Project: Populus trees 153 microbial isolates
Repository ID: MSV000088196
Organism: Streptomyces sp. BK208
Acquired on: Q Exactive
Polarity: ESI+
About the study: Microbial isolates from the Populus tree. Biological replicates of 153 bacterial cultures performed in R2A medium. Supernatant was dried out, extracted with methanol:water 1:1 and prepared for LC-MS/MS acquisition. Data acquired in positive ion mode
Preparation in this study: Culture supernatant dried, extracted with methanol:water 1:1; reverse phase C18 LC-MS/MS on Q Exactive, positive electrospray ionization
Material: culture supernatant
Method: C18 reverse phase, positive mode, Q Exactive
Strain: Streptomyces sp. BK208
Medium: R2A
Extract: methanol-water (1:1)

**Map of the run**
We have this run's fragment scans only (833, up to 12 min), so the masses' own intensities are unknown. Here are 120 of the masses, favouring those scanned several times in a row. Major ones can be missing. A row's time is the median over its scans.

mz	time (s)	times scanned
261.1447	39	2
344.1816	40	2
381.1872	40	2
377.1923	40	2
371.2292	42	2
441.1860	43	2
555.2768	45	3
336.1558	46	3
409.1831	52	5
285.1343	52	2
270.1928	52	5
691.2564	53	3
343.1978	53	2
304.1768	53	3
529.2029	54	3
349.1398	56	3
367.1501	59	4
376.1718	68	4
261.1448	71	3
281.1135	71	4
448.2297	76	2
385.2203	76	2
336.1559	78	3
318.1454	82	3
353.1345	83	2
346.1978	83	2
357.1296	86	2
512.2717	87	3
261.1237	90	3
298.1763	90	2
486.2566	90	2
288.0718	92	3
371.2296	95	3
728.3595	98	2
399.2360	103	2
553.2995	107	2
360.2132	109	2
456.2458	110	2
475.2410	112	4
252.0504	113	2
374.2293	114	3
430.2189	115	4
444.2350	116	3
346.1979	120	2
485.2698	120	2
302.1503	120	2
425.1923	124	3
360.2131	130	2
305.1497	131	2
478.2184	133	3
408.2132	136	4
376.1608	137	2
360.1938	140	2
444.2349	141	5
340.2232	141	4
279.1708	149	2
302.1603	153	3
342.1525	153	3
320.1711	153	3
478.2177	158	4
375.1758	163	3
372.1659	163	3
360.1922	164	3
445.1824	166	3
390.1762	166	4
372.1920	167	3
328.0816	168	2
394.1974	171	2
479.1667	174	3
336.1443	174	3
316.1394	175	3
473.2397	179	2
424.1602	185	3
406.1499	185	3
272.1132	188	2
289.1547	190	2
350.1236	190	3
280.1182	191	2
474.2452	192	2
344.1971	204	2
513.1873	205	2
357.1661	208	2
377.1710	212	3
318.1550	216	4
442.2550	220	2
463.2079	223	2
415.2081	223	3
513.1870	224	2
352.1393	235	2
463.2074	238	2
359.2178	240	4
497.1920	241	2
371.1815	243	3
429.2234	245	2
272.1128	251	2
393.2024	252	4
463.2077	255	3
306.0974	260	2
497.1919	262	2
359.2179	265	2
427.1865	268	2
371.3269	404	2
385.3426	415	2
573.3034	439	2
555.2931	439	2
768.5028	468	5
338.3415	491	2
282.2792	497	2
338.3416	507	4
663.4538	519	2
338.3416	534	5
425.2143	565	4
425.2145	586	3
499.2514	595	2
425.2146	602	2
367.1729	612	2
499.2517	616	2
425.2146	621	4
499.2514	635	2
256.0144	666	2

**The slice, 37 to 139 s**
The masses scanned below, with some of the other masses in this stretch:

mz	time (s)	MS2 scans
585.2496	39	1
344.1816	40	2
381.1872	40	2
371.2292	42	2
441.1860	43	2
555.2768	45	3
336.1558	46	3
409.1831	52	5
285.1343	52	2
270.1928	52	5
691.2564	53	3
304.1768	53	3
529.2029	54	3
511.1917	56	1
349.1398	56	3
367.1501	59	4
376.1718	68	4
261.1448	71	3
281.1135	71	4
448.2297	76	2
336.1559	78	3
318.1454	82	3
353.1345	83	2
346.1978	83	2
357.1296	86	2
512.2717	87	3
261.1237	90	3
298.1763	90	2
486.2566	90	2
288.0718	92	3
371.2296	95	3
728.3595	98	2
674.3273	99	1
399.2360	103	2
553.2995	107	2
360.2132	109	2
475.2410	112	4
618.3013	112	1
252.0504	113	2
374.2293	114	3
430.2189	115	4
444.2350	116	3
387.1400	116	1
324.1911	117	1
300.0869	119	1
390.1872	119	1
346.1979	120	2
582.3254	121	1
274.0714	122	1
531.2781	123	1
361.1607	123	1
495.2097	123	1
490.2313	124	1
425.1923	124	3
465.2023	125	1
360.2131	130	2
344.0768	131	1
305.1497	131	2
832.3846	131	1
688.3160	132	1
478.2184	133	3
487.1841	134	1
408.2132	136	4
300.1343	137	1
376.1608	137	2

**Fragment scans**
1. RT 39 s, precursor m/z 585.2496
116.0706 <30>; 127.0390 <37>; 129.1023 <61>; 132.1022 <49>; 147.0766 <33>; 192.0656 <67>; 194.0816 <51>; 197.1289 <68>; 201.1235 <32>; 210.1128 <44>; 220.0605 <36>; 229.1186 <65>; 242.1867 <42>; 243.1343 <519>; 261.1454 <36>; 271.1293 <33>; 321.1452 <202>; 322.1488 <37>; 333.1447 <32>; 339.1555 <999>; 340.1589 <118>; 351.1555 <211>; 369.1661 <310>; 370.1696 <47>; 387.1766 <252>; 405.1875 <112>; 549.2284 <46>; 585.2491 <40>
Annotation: Neutral losses: C6H12O6 to 405.1875. Fragments with one fitting formula: 129.1023 C6H13N2O+.

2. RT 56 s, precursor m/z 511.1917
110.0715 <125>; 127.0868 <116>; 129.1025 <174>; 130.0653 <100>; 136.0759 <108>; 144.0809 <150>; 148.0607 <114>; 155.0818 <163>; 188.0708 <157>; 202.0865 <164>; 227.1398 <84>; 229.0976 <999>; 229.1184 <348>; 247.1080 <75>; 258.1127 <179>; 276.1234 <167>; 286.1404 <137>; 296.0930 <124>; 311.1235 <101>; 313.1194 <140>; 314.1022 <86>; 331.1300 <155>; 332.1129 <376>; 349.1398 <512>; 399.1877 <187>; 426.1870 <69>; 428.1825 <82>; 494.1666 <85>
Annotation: Ion C23H31N2O11+, likely [M+H]+ of C23H30N2O11; structure open.
Annotated peaks:
494.1666 = C23H28NO11+ loss of NH3
399.1877 = C19H29NO8+•
349.1398 = C17H21N2O6+ loss of C6H10O5
332.1129 = C17H18NO6+ loss of C6H13NO5
331.1300 = C17H19N2O5+ loss of C6H12O6
314.1022 = C17H16NO5+ loss of C6H15NO6
313.1194 = C17H17N2O4+ loss of C6H14O7
311.1235 = C14H19N2O6+
286.1404 = C14H22O6+•
276.1234 = C15H18NO4+
258.1127 = C15H16NO3+
247.1080 = C13H15N2O3+
229.1184 = C10H17N2O4+
229.0976 = C13H13N2O2+
227.1398 = C11H19N2O3+
202.0865 = C12H12NO2+
188.0708 = C11H10NO2+
155.0818 = C7H11N2O2+
148.0607 = C5H10NO4+
144.0809 = C10H10N+
136.0759 = C8H10NO+
130.0653 = C9H8N+
129.1025 = C6H13N2O+
127.0868 = C6H11N2O+

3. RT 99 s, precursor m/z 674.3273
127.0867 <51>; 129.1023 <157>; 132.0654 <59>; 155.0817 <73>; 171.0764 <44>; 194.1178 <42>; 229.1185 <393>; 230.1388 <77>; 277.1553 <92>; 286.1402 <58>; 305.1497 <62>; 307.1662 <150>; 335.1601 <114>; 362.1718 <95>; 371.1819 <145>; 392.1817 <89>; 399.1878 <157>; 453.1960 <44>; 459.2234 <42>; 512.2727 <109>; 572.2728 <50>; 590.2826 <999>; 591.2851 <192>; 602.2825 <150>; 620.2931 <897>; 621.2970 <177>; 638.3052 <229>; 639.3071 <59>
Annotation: Neutral losses: 2 H2O to 638.3052. Fragments with one fitting formula: 155.0817 C7H11N2O2+, 132.0654 C5H10NO3+, 129.1023 C6H13N2O+, 127.0867 C6H11N2O+.

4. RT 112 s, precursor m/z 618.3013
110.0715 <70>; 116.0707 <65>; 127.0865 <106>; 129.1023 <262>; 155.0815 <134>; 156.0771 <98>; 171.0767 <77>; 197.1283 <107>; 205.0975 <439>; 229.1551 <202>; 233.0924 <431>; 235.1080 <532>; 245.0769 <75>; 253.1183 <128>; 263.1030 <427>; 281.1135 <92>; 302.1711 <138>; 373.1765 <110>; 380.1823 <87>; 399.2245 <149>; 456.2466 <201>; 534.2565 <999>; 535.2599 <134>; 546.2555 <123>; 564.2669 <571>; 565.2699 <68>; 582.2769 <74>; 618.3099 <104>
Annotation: Fragments with one fitting formula: 171.0767 C7H11N2O3+, 156.0771 C6H10N3O2+, 155.0815 C7H11N2O2+, 129.1023 C6H13N2O+, 127.0865 C6H11N2O+, 116.0707 C5H10NO2+, 110.0715 C5H8N3+.

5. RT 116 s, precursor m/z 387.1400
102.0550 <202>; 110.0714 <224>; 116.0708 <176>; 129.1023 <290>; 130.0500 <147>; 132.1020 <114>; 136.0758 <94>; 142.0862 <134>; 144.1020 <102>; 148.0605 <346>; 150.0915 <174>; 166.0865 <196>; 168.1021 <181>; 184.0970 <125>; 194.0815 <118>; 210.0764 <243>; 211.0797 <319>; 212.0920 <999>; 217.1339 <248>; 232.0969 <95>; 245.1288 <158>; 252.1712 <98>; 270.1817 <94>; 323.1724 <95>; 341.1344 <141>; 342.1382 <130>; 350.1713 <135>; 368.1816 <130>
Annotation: Ion C16H23N2O9+, likely [M+H]+ of C16H22N2O9; structure open. A better scan would help confirm this.
Annotated peaks:
341.1344 = C15H21N2O7+ loss of CH2O2
245.1288 = C14H17N2O2+ loss of C2H6O7
232.0969 = C13H14NO3+ loss of C3H9NO6
217.1339 = C13H17N2O+ loss of C3H6O8
212.0920 = C10H14NO4+ loss of C6H9NO5
210.0764 = C10H12NO4+ loss of C6H11NO5
194.0815 = C10H12NO3+ loss of C6H11NO6
184.0970 = C9H14NO3+
168.1021 = C9H14NO2+
166.0865 = C9H12NO2+
150.0915 = C9H12NO+
148.0605 = C5H10NO4+
144.1020 = C7H14NO2+
142.0862 = C7H12NO2+
136.0758 = C8H10NO+
132.1020 = C6H14NO2+
130.0500 = C5H8NO3+
129.1023 = C6H13N2O+
116.0708 = C5H10NO2+
102.0550 = C4H8NO2+

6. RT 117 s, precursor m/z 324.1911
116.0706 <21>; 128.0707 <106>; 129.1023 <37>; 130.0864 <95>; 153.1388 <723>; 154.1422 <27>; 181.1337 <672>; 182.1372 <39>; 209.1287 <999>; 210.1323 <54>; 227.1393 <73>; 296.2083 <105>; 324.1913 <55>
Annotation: Ion C16H26N3O4+, likely [M+H]+ of C16H25N3O4; structure open. Likely class: Carboxylic acids and derivatives.
Annotated peaks:
324.1913 = precursor
227.1393 = C11H19N2O3+ loss of C5H7NO
209.1287 = C11H17N2O2+ loss of C5H9NO2
181.1337 = C10H17N2O+ loss of C6H9NO3
153.1388 = C9H17N2+ loss of C7H9NO4
130.0864 = C6H12NO2+ loss of C10H14N2O2
128.0707 = C6H10NO2+ loss of C10H16N2O2

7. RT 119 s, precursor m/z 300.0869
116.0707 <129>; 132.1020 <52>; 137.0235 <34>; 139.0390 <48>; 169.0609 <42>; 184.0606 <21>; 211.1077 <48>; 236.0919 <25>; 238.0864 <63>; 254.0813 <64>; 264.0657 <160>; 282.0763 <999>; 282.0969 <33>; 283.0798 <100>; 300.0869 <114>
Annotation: Tentative composition C16H14NO5+.
Annotated peaks:
300.0869 = precursor
282.0763 = C16H12NO4+ loss of H2O
264.0657 = C16H10NO3+ loss of 2 H2O
254.0813 = C15H12NO3+ loss of CH2O2
238.0864 = C15H12NO2+ loss of CH2O3
139.0390 = C7H7O3+ loss of C9H7NO2

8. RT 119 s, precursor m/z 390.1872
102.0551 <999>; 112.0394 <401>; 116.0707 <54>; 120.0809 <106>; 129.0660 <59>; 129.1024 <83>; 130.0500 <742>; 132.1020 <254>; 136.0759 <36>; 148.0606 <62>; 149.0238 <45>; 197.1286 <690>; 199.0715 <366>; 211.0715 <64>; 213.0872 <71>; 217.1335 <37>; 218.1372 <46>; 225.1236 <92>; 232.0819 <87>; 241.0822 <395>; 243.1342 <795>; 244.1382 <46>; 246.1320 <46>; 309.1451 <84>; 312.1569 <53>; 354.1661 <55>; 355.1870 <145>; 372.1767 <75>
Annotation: Ion C16H28N3O8+, likely [M+H]+ of C16H27N3O8; structure open.
Annotated peaks:
372.1767 = C16H26N3O7+ loss of H2O
354.1661 = C16H24N3O6+ loss of 2 H2O
309.1451 = C15H21N2O5+
243.1342 = C11H19N2O4+ loss of C5H9NO4
241.0822 = C10H13N2O5+ loss of C6H15NO3
232.0819 = C9H14NO6+ loss of C7H14N2O2
225.1236 = C11H17N2O3+ loss of C5H11NO5
213.0872 = C9H13N2O4+ loss of C7H15NO4
211.0715 = C9H11N2O4+ loss of C7H17NO4
199.0715 = C8H11N2O4+ loss of C8H17NO4
197.1286 = C10H17N2O2+ loss of C6H11NO6
149.0238 = C8H5O3+
148.0606 = C5H10NO4+
132.1020 = C6H14NO2+
130.0500 = C5H8NO3+
129.1024 = C6H13N2O+
129.0660 = C5H9N2O2+
116.0707 = C5H10NO2+
112.0394 = C5H6NO2+
102.0551 = C4H8NO2+

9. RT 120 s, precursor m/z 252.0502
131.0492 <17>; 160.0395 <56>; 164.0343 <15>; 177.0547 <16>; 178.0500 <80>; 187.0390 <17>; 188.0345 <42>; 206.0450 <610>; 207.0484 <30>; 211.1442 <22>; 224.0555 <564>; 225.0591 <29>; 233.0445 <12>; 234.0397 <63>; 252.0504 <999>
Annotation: Ion C11H10NO6+, likely [M+H]+ of C11H9NO6; structure open.
Candidates for C11H9NO6 [M+H]+, with the chance of each:
O=C(O)c1cc(C(=O)O)c2c(n1)C(O)C(O)C=C2 (in silico), p=0.13
other, p=0.87
Annotated peaks:
252.0504 = precursor
234.0397 = C11H8NO5+ loss of H2O
224.0555 = C10H10NO5+ loss of CO
206.0450 = C10H8NO4+ loss of CH2O2
188.0345 = C10H6NO3+ loss of CH2O2 + H2O
178.0500 = C9H8NO3+ loss of C2H2O3
160.0395 = C9H6NO2+ loss of C2H4O4

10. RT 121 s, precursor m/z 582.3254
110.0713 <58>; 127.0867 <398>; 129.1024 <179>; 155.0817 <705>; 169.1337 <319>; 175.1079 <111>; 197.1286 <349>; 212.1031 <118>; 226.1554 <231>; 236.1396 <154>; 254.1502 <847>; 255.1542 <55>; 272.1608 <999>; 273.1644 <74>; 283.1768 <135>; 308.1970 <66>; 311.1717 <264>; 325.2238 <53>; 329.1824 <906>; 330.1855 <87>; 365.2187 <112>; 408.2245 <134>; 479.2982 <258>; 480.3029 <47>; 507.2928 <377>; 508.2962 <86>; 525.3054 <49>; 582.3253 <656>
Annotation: Ion C26H44N7O8+, likely [M+H]+ of C26H43N7O8; structure open.
Annotated peaks:
582.3253 = precursor
507.2928 = C24H39N6O6+ loss of C2H5NO2
479.2982 = C23H39N6O5+ loss of C3H5NO3
408.2245 = C19H30N5O5+ loss of C7H14N2O3
329.1824 = C14H25N4O5+
325.2238 = C16H29N4O3+
311.1717 = C14H23N4O4+
308.1970 = C16H26N3O3+
283.1768 = C13H23N4O3+
272.1608 = C12H22N3O4+
254.1502 = C12H20N3O3+
236.1396 = C12H18N3O2+
226.1554 = C11H20N3O2+
212.1031 = C9H14N3O3+
197.1286 = C10H17N2O2+
175.1079 = C7H15N2O3+
169.1337 = C9H17N2O+
155.0817 = C7H11N2O2+
129.1024 = C6H13N2O+
127.0867 = C6H11N2O+
110.0713 = C5H8N3+

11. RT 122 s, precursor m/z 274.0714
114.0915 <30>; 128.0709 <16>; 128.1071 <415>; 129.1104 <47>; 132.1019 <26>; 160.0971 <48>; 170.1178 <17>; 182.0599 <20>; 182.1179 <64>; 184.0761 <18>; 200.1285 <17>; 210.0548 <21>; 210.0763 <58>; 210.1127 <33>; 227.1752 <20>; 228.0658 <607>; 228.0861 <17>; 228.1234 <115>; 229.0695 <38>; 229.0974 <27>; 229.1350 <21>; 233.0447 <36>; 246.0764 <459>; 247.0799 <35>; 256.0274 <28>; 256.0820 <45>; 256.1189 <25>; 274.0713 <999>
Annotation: Ion C14H12NO5+, likely [M+H]+ of C14H11NO5; structure open.
Annotated peaks:
274.0713 = precursor
246.0764 = C13H12NO4+ loss of CO
233.0447 = C12H9O5+ loss of C2H3N
228.0658 = C13H10NO3+ loss of CH2O2

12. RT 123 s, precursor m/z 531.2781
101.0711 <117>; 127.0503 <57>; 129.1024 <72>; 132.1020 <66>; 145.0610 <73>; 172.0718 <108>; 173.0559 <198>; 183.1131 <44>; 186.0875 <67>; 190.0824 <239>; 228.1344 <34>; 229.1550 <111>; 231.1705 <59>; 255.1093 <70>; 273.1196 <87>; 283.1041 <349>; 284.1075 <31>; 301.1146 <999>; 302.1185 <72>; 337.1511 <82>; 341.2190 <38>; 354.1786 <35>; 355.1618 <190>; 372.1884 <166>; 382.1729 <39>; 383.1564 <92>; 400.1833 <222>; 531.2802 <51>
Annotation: Ion C22H39N6O9+, likely [M+H]+ of C22H38N6O9; structure open.
Annotated peaks:
531.2802 = precursor
400.1833 = C16H26N5O7+ loss of C6H13NO2
383.1564 = C16H23N4O7+ loss of C6H16N2O2
372.1884 = C15H26N5O6+ loss of C7H13NO3
355.1618 = C15H23N4O6+ loss of C7H16N2O3
337.1511 = C15H21N4O5+ loss of C7H18N2O4
301.1146 = C11H17N4O6+
283.1041 = C11H15N4O5+
273.1196 = C10H17N4O5+
255.1093 = C10H15N4O4+
231.1705 = C11H23N2O3+
229.1550 = C11H21N2O3+
190.0824 = C6H12N3O4+
186.0875 = C7H12N3O3+
183.1131 = C9H15N2O2+
173.0559 = C6H9N2O4+
172.0718 = C6H10N3O3+
145.0610 = C5H9N2O3+
132.1020 = C6H14NO2+
129.1024 = C6H13N2O+
127.0503 = C5H7N2O2+
101.0711 = C4H9N2O+

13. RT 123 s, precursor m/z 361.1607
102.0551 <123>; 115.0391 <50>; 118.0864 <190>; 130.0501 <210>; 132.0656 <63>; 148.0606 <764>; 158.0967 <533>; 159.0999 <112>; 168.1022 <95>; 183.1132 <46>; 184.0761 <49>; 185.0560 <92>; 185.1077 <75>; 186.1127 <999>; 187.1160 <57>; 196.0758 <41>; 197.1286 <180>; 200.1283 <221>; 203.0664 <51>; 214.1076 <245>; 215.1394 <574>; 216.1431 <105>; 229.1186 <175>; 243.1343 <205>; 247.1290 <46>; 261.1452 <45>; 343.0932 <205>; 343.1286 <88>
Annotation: Ion C15H25N2O8+, likely [M+H]+ of C15H24N2O8; structure open.
Annotated peaks:
261.1452 = C11H21N2O5+ loss of C4H4O3
247.1290 = C10H19N2O5+ loss of C5H6O3
243.1343 = C11H19N2O4+ loss of C4H6O4
229.1186 = C10H17N2O4+ loss of C5H8O4
215.1394 = C10H19N2O3+ loss of C5H6O5
214.1076 = C10H16NO4+ loss of C5H9NO4
203.0664 = C7H11N2O5+ loss of C8H14O3
200.1283 = C10H18NO3+ loss of C5H7NO5
197.1286 = C10H17N2O2+ loss of C5H8O6
196.0758 = C13H10NO+
186.1127 = C9H16NO3+ loss of C6H9NO5
185.1077 = C12H13N2+
185.0560 = C7H9N2O4+ loss of C8H16O4
184.0761 = C12H10NO+
183.1132 = C9H15N2O2+ loss of C6H10O6
168.1022 = C9H14NO2+ loss of C6H11NO6
158.0967 = C11H12N+
148.0606 = C5H10NO4+
132.0656 = C5H10NO3+
130.0501 = C5H8NO3+
118.0864 = C5H12NO2+
115.0391 = C5H7O3+
102.0551 = C4H8NO2+

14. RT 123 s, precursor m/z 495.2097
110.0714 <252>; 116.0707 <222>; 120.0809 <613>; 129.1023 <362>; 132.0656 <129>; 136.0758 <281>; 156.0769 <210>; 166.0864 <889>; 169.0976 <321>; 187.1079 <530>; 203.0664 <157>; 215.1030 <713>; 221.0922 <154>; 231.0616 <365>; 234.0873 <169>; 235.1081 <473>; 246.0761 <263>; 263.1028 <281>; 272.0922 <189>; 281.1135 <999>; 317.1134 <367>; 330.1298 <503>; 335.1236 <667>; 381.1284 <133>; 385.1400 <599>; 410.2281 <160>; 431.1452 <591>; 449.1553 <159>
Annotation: Ion C22H31N4O9+, likely [M+H]+ of C22H30N4O9; structure open.
Candidates for C22H30N4O9 [M+H]+, with the chance of each:
CC(C)C(N)C(=O)NC(CC(=O)O)C(=O)NC(CC(=O)O)C(=O)NC(Cc1ccccc1)C(=O)O (in silico), p=0.16
other, p=0.84
Annotated peaks:
449.1553 = C21H25N2O9+ loss of CH6N2
431.1452 = C21H23N2O8+
385.1400 = C20H21N2O6+
381.1284 = C17H21N2O8+ loss of C5H10N2O
335.1236 = C16H19N2O6+ loss of C6H12N2O3
330.1298 = C13H20N3O7+ loss of C9H11NO2
317.1134 = C16H17N2O5+ loss of C6H14N2O4
281.1135 = C13H17N2O5+
272.0922 = C15H14NO4+
263.1028 = C13H15N2O4+
246.0761 = C13H12NO4+
235.1081 = C12H15N2O3+
234.0873 = C11H12N3O3+
231.0616 = C8H11N2O6+
221.0922 = C11H13N2O3+
215.1030 = C9H15N2O4+
203.0664 = C7H11N2O5+
187.1079 = C8H15N2O3+
169.0976 = C8H13N2O2+
166.0864 = C9H12NO2+
156.0769 = C6H10N3O2+
136.0758 = C8H10NO+
132.0656 = C5H10NO3+
129.1023 = C6H13N2O+
116.0707 = C5H10NO2+
110.0714 = C5H8N3+

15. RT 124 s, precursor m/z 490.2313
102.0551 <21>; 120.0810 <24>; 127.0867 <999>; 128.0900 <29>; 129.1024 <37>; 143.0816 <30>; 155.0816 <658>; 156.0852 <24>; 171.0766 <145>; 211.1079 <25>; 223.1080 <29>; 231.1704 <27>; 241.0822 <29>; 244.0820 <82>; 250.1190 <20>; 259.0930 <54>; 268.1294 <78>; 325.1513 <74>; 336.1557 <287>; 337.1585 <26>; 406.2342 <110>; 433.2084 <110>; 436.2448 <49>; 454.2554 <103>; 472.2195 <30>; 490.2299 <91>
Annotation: Ion C23H32N5O7+, likely [M+H]+ of C23H31N5O7; structure open.
Candidates for C23H31N5O7 [M+H]+, with the chance of each:
NCC(=O)N1CCCC1C(=O)N1CC(O)CC1C(=O)NCC(=O)NC(Cc1ccccc1)C(=O)O (in silico), p=0.19
other, p=0.81
Annotated peaks:
490.2299 = precursor
433.2084 = C21H29N4O6+ loss of C2H3NO
406.2342 = C21H32N3O5+ loss of C2N2O2
336.1557 = C16H22N3O5+ loss of C7H10N2O2
325.1513 = C14H21N4O5+ loss of C9H11NO2
268.1294 = C12H18N3O4+
259.0930 = C10H15N2O6+
244.0820 = C10H14NO6+
171.0766 = C7H11N2O3+
155.0816 = C7H11N2O2+
127.0867 = C6H11N2O+

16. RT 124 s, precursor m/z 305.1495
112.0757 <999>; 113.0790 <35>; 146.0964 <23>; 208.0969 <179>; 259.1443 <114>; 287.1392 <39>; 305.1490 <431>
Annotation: Ion formula C16H21N2O4+; adduct and structure open. May be an in-source fragment.
Annotated peaks:
305.1490 = precursor
259.1443 = C15H19N2O2+ loss of CH2O2
208.0969 = C11H14NO3+ loss of C5H7NO
112.0757 = C6H10NO+ loss of C10H11NO3

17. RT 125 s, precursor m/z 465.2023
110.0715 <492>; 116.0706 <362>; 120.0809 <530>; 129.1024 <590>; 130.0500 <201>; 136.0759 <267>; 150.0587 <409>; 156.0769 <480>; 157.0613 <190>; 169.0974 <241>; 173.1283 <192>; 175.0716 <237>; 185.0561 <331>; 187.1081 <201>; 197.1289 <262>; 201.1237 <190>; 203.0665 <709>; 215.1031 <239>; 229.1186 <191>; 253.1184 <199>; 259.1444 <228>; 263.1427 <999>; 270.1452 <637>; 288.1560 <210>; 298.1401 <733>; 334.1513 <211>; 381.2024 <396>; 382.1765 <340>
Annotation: Ion C18H33N4O8S+, likely [M+H]+ of C18H32N4O8S; structure open.
Annotated peaks:
334.1513 = C14H24NO8+ loss of C4H9N3S
298.1401 = C13H20N3O5+ loss of C5H13NO3S
288.1560 = C12H22N3O5+ loss of C6H11NO3S
270.1452 = C12H20N3O4+ loss of C6H13NO4S
263.1427 = C11H23N2O3S+
259.1444 = C15H19N2O2+
253.1184 = C12H17N2O4+
229.1186 = C10H17N2O4+
215.1031 = C9H15N2O4+
203.0665 = C7H11N2O5+
201.1237 = C9H17N2O3+
197.1289 = C10H17N2O2+
187.1081 = C8H15N2O3+
185.0561 = C7H9N2O4+
175.0716 = C6H11N2O4+
173.1283 = C8H17N2O2+
169.0974 = C8H13N2O2+
157.0613 = C6H9N2O3+
156.0769 = C6H10N3O2+
150.0587 = C5H12NO2S+
136.0759 = C8H10NO+
130.0500 = C5H8NO3+
129.1024 = C6H13N2O+
116.0706 = C5H10NO2+
110.0715 = C5H8N3+

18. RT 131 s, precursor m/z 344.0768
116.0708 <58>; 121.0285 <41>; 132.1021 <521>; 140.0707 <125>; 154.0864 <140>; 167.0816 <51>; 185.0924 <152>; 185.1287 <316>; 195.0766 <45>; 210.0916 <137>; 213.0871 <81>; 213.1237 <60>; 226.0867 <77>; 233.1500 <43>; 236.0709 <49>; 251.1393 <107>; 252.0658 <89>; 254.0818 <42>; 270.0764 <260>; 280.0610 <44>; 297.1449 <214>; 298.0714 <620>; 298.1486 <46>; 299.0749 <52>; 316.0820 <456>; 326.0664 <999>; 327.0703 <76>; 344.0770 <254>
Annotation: Ion C17H14NO7+, likely [M+H]+ of C17H13NO7; structure open.
Annotated peaks:
344.0770 = precursor
326.0664 = C17H12NO6+ loss of H2O
316.0820 = C16H14NO6+ loss of CO
298.0714 = C16H12NO5+ loss of CH2O2
280.0610 = C16H10NO4+ loss of CH2O2 + H2O
270.0764 = C15H12NO4+ loss of C2H2O3
254.0818 = C15H12NO3+ loss of C2H2O4
252.0658 = C15H10NO3+ loss of C2H4O4
236.0709 = C15H10NO2+ loss of C2H4O5
226.0867 = C14H12NO2+ loss of C3H2O5
210.0916 = C14H12NO+ loss of C3H2O6
121.0285 = C7H5O2+

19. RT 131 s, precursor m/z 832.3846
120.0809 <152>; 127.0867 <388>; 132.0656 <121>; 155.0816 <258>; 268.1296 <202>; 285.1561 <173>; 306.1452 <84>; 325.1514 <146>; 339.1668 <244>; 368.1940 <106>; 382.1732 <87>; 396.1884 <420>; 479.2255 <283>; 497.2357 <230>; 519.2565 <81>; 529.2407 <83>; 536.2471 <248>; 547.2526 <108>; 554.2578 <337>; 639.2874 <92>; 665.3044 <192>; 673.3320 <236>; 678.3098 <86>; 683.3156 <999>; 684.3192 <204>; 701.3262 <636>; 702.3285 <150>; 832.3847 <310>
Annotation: Fragments with one fitting formula: 155.0816 C7H11N2O2+, 132.0656 C5H10NO3+, 127.0867 C6H11N2O+.

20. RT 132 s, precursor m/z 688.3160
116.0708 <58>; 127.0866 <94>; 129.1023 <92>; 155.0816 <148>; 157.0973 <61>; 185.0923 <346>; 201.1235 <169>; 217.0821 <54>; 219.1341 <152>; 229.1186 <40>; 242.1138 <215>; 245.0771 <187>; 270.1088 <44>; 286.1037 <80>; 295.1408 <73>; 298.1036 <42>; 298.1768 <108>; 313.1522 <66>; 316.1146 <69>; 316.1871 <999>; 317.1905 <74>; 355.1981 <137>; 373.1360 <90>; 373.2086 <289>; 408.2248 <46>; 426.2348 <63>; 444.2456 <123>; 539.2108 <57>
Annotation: Fragments with one fitting formula: 157.0973 C7H13N2O2+, 155.0816 C7H11N2O2+, 129.1023 C6H13N2O+, 127.0866 C6H11N2O+, 116.0708 C5H10NO2+.

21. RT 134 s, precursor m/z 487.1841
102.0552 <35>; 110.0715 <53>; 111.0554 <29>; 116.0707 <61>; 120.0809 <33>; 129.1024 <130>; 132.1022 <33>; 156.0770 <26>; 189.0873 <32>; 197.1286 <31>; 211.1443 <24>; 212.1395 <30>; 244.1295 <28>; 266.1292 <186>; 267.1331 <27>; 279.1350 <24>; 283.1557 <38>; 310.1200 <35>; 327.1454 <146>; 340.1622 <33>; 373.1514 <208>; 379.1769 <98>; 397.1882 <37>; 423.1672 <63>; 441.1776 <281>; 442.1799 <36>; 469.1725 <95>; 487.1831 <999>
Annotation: Ion C23H27N4O8+, likely [M+H]+ of C23H26N4O8; structure open. Likely class: Carboxylic acids and derivatives.
Annotated peaks:
487.1831 = precursor
469.1725 = C23H25N4O7+ loss of H2O
441.1776 = C22H25N4O6+ loss of CH2O2
423.1672 = C22H23N4O5+ loss of CH2O2 + H2O
397.1882 = C21H25N4O4+ loss of C2H2O4
373.1514 = C18H21N4O5+ loss of C5H6O3
283.1557 = C16H19N4O+
279.1350 = C14H19N2O4+
266.1292 = C16H16N3O+
244.1295 = C10H18N3O4+
212.1395 = C10H18N3O2+
211.1443 = C11H19N2O2+
197.1286 = C10H17N2O2+
189.0873 = C7H13N2O4+
156.0770 = C6H10N3O2+
132.1022 = C6H14NO2+
129.1024 = C6H13N2O+
116.0707 = C5H10NO2+
111.0554 = C5H7N2O+
110.0715 = C5H8N3+
102.0552 = C4H8NO2+

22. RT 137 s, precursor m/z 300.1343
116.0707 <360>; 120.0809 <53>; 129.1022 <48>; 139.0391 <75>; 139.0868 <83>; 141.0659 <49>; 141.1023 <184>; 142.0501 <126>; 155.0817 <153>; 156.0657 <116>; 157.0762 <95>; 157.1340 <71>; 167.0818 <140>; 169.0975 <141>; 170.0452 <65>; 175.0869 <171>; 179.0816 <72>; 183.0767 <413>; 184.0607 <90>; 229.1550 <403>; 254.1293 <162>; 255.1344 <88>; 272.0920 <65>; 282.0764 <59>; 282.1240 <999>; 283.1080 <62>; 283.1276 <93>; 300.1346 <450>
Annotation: Ion C16H18N3O3+, likely [M+H]+ of C16H17N3O3; structure open.
Candidates for C16H17N3O3 [M+H]+, with the chance of each:
O=C1C2CC3(O)c4ccccc4NC3N2C(=O)C2CCCN12, p=0.45
O=C1NC(CC23OC2Nc2ccccc23)C(=O)N2CCCC12 (in silico), p=0.03
other, p=0.52
Annotated peaks:
300.1346 = precursor
283.1080 = C16H15N2O3+ loss of NH3
282.1240 = C16H16N3O2+ loss of H2O
254.1293 = C15H16N3O+ loss of CH2O2
183.0767 = C8H11N2O3+ loss of C8H7N
179.0816 = C9H11N2O2+ loss of C7H7NO
175.0869 = C10H11N2O+ loss of C6H7NO2
169.0975 = C8H13N2O2+ loss of C8H5NO
167.0818 = C8H11N2O2+ loss of C8H7NO
157.0762 = C10H9N2+ loss of C6H9NO3
156.0657 = C7H10NO3+ loss of C9H8N2
155.0817 = C7H11N2O2+ loss of C9H7NO
142.0501 = C6H8NO3+ loss of C10H10N2
141.1023 = C7H13N2O+ loss of C9H5NO2
141.0659 = C6H9N2O2+ loss of C10H9NO
139.0868 = C7H11N2O+ loss of C9H7NO2
139.0391 = C7H7O3+ loss of C9H11N3
129.1022 = C6H13N2O+ loss of C10H5NO2
116.0707 = C5H10NO2+ loss of C11H8N2O

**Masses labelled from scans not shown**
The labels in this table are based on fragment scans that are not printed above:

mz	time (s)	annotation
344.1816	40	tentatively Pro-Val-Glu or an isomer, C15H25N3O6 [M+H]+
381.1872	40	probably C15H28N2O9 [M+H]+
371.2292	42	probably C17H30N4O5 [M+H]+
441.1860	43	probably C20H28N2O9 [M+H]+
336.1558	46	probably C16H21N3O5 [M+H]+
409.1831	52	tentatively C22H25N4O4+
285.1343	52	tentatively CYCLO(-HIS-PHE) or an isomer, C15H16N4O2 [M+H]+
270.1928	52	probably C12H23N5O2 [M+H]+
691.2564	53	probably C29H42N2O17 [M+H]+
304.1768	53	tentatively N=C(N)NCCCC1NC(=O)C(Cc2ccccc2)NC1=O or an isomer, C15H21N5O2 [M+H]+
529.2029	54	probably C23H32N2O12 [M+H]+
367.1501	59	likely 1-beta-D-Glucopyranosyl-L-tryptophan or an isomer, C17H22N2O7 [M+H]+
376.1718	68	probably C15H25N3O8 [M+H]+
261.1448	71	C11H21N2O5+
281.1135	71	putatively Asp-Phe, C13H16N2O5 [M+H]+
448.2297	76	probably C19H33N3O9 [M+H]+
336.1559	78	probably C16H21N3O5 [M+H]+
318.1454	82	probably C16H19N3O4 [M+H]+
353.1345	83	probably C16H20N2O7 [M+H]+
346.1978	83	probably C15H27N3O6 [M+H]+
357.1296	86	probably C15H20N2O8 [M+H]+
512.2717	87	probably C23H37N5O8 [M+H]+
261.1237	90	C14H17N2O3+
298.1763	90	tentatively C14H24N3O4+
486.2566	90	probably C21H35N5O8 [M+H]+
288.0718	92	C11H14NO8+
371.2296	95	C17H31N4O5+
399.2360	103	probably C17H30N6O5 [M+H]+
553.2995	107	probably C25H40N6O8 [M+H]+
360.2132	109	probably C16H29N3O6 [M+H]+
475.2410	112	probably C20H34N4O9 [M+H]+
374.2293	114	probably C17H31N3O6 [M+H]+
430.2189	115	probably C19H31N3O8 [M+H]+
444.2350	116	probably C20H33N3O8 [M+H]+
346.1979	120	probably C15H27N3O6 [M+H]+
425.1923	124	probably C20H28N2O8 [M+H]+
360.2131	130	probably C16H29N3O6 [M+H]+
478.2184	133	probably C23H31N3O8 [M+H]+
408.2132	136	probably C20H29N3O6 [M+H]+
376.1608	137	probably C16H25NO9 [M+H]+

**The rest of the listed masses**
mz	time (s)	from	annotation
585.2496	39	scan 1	unknown
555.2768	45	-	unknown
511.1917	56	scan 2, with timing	probably [M+H-H2O]+ of the molecule that gives 529.2029 (C23H32N2O12)
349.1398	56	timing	probably [M+H-H2O]+ of the molecule that gives 367.1501 (likely 1-beta-D-Glucopyranosyl-L-tryptophan or an isomer)
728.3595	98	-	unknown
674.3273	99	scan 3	unknown
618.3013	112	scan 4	unknown
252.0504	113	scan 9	probably C11H9NO6 [M+H]+
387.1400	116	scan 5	probably C16H22N2O9 [M+H]+
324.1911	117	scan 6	probably C16H25N3O4 [M+H]+
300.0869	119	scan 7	tentatively C16H14NO5+
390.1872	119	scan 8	probably C16H27N3O8 [M+H]+
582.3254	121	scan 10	probably C26H43N7O8 [M+H]+
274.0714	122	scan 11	probably C14H11NO5 [M+H]+
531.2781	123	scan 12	probably C22H38N6O9 [M+H]+
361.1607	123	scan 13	probably C15H24N2O8 [M+H]+
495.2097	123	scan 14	probably C22H30N4O9 [M+H]+
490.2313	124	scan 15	probably C23H31N5O7 [M+H]+
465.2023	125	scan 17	probably C18H32N4O8S [M+H]+
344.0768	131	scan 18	probably C17H13NO7 [M+H]+
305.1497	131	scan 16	C16H21N2O4+
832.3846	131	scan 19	unknown
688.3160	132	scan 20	unknown
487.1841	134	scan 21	probably C23H26N4O8 [M+H]+
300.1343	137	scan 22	probably C16H17N3O3 [M+H]+

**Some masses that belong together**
- At 54 s, 2 masses probably come from one molecule, C23H32N2O12: 529.2029 [M+H]+ and 511.1917 [M+H-H2O]+.
- At 59 s, 2 masses probably come from one molecule, likely 1-beta-D-Glucopyranosyl-L-tryptophan or an isomer (C17H22N2O7): 367.1501 [M+H]+ and 349.1398 [M+H-H2O]+.